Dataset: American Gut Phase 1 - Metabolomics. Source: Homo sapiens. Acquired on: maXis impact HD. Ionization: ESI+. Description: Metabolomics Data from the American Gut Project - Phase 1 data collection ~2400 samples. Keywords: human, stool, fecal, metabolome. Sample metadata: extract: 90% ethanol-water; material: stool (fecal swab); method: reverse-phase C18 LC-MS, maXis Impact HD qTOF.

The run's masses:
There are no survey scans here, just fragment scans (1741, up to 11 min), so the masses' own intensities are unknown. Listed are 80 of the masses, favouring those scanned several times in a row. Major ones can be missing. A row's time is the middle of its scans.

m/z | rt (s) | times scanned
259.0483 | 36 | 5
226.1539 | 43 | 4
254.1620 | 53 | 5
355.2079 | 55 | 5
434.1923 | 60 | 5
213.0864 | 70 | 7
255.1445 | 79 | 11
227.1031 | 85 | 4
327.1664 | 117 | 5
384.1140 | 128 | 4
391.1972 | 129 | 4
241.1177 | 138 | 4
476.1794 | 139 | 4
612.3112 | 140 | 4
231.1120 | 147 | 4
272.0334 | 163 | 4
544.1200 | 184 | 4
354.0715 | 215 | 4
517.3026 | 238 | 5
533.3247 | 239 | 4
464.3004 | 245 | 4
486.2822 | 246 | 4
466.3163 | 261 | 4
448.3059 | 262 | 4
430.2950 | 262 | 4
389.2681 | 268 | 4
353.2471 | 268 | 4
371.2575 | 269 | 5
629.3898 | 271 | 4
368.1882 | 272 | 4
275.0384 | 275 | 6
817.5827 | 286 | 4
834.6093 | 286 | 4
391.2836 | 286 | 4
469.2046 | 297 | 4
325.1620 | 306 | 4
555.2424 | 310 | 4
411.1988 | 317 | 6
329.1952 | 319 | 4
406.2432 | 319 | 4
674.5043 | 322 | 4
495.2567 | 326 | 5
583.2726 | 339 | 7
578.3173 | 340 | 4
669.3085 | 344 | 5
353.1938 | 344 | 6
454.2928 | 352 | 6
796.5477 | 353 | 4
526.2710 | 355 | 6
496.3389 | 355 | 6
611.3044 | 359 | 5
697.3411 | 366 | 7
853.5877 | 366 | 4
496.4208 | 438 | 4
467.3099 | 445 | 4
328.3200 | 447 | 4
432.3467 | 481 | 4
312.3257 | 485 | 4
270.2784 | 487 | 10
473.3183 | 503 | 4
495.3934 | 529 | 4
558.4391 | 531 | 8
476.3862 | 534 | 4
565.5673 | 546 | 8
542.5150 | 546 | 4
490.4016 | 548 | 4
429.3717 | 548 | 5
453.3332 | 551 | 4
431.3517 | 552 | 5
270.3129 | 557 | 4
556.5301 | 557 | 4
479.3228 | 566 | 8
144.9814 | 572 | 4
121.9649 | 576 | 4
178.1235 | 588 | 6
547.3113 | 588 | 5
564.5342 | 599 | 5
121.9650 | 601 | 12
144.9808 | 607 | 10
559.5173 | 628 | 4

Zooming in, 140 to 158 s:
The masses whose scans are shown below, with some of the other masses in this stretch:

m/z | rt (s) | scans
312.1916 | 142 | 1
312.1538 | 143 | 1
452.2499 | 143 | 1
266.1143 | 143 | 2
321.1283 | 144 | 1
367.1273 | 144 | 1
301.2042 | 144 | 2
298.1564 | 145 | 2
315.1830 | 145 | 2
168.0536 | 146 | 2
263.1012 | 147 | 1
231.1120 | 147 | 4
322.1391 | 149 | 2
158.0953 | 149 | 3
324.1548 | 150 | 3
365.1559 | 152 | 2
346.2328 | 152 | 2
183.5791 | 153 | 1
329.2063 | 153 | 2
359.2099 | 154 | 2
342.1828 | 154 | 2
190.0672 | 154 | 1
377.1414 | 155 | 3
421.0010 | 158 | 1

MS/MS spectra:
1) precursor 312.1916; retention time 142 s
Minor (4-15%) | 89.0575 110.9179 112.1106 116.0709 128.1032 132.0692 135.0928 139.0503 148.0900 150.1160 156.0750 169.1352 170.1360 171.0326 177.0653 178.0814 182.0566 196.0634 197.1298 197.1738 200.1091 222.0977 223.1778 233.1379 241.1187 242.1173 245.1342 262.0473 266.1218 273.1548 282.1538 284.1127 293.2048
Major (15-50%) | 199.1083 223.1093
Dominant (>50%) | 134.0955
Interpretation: Low-mass fragments fit 134.0955 C9H12N+, 116.0709 C5H10NO2+.

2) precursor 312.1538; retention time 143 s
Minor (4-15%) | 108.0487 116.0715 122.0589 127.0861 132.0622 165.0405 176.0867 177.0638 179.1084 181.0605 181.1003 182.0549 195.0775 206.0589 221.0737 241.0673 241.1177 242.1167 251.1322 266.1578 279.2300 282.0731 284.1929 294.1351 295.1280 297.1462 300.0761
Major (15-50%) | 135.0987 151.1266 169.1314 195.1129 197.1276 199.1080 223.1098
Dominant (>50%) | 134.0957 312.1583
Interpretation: Low-mass fragments fit 134.0957 C9H12N+, 127.0861 C6H11N2O+.

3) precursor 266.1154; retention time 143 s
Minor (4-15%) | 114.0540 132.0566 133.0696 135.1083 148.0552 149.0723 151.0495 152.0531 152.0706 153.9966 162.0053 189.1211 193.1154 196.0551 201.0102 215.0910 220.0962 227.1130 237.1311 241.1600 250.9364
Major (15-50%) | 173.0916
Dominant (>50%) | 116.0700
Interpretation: Low-mass fragments fit 152.0706 C8H10NO2+, 116.0700 C5H10NO2+, 114.0540 C5H8NO2+.

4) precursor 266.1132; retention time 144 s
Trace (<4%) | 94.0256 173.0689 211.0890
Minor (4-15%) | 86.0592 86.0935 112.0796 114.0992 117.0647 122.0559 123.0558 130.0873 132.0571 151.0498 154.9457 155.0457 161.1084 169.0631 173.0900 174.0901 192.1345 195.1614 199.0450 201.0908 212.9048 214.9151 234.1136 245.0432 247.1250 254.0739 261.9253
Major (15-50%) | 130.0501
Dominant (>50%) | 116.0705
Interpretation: Best ion formula, uncertain: C12H16N3O4+.
Fragment ions:
- 174.0901: C11H12NO+ (CH4N2O3 lost)
- 151.0498: C7H7N2O2+ (C5H9NO2 lost)
- 130.0501: C5H8NO3+ (C7H8N2O lost)
- 117.0647: C4H9N2O2+ (C8H7NO2 lost)
- 116.0705: C5H10NO2+ (C7H6N2O2 lost)
- 86.0592: C4H8NO+ (C8H8N2O3 lost)

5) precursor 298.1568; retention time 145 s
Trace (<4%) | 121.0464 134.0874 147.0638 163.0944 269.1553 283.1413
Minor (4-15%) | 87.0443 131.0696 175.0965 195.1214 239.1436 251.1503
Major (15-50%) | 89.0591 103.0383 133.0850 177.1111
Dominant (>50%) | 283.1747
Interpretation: Low-mass fragments fit 89.0591 C4H9O2+. Commonly read as 89.0591 (polyethylene glycol unit), though other structures fit.

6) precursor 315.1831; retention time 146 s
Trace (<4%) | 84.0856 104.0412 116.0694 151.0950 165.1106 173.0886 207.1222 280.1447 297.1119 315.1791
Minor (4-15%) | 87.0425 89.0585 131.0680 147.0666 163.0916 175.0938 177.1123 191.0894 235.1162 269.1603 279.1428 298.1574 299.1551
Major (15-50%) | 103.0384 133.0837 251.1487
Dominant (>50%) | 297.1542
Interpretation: Reads as magnesium adduct ion (MgC15H31O3S+).

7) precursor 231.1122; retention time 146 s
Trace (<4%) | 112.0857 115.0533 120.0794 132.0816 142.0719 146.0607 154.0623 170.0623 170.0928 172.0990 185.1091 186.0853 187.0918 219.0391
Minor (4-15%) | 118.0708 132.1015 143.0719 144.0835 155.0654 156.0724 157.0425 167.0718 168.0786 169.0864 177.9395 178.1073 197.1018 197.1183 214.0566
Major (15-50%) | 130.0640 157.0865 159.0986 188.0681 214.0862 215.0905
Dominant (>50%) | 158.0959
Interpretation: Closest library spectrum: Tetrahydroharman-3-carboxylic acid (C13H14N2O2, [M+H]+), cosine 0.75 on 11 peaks; too weak to name it. Tentative formulas, best first: C13H15N2O2+, score 0.96. If right, neutral C13H14N2O2, [M+H]+. If C13H15N2O2+: fragments: 214.0862 C13H12NO2+, 158.0959 C11H12N+, 130.0640 C9H8N+.

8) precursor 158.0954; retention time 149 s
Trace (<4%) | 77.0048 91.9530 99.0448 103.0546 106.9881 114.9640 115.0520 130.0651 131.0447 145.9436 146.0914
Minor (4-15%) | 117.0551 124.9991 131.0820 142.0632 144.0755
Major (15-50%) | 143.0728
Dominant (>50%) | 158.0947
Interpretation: Best ion formula, uncertain: C11H12N+. A better scan would help confirm this.

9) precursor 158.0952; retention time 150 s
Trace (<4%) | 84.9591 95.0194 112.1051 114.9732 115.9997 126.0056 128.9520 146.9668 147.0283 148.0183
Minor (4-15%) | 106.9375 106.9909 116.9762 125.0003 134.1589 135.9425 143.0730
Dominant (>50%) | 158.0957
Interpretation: Composition C11H12N+; not identified further. A better scan would help confirm this.

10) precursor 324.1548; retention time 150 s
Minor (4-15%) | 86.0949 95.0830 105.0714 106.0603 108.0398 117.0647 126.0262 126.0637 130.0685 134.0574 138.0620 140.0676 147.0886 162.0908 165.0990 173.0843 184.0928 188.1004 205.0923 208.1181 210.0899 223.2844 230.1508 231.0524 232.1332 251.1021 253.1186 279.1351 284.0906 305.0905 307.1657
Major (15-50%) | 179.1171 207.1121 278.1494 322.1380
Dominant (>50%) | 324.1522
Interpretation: Tentative formulas, best first: C15H22N3O5+, score 0.85. If right, neutral C15H21N3O5, [M+H]+. If C15H22N3O5+: fragment formulas: 278.1494 C14H20N3O3+, 251.1021 C12H15N2O4+, 232.1332 C14H18NO2+, 210.0899 C14H12NO+, 207.1121 C11H15N2O2+, 184.0928 C4H14N3O5+, 179.1171 C10H15N2O+, 162.0908 C10H12NO+, 117.0647 C4H9N2O2+. Neutral losses: CH2O2 to 278.1494.

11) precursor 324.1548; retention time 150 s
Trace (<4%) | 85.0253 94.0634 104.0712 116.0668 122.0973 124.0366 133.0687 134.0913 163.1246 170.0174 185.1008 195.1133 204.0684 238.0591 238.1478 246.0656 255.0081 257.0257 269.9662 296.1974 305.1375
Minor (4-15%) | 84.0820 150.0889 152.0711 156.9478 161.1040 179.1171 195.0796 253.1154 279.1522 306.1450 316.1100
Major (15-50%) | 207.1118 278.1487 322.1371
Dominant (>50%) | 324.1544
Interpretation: Best ion formula, uncertain: C15H22N3O5+.

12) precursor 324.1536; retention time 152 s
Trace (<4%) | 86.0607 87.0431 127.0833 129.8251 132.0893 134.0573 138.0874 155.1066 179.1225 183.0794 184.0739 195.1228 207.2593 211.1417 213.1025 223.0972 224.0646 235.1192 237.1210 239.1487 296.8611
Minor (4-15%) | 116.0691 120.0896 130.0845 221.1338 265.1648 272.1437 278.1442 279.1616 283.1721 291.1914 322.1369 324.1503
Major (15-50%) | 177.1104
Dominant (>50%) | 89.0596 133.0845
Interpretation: Tentative formulas, best first: C15H22N3O5+, score 0.20. Low-mass fragments fit 89.0596 C4H9O2+. Commonly read as 89.0596 (polyethylene glycol unit), though other structures fit.

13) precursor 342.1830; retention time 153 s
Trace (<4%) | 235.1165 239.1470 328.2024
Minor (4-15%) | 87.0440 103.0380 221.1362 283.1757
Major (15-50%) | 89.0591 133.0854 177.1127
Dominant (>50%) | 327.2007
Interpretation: Reads as magnesium adduct ion (MgC18H28N3S+).

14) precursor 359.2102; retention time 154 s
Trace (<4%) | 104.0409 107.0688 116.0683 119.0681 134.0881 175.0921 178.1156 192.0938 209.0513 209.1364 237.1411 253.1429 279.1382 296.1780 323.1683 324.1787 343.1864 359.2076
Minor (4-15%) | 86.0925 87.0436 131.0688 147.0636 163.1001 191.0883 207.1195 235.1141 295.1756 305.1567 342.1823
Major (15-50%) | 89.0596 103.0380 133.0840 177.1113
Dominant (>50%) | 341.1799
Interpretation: Reads as magnesium adduct ion (MgC17H35O4S+).

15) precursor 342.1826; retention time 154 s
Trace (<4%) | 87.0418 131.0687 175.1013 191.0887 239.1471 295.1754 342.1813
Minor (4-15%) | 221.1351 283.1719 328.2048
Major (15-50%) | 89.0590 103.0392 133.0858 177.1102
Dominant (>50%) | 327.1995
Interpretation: Reads as magnesium adduct ion (MgC18H28N3S+).

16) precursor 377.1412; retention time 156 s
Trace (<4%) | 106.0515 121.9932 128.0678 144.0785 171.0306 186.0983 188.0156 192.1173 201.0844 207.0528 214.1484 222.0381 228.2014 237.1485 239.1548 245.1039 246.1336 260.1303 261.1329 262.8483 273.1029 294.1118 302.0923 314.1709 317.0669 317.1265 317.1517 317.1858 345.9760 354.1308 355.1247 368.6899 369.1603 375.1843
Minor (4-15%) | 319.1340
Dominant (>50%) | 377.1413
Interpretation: Best ion formula, uncertain: C14H26NaO10+. A better scan would help confirm this.

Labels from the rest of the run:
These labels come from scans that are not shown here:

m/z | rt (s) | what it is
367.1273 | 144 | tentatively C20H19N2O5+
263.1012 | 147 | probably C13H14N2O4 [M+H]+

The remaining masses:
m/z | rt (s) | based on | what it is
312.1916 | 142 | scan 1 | not assigned
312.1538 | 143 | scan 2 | not assigned
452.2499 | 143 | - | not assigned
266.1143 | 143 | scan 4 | tentatively C12H16N3O4+
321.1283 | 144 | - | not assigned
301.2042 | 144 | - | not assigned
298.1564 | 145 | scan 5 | not assigned
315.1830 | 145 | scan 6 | probably a magnesium adduct ion
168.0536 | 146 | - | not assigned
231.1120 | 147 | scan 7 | not assigned
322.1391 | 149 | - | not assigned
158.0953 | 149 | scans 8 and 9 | tentatively C11H12N+
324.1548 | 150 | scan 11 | tentatively C15H22N3O5+
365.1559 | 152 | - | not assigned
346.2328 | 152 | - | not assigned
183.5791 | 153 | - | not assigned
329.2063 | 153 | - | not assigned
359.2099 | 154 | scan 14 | probably a magnesium adduct ion
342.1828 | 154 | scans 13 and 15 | probably a magnesium adduct ion
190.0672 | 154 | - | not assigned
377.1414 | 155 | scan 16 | tentatively C14H26NaO10+
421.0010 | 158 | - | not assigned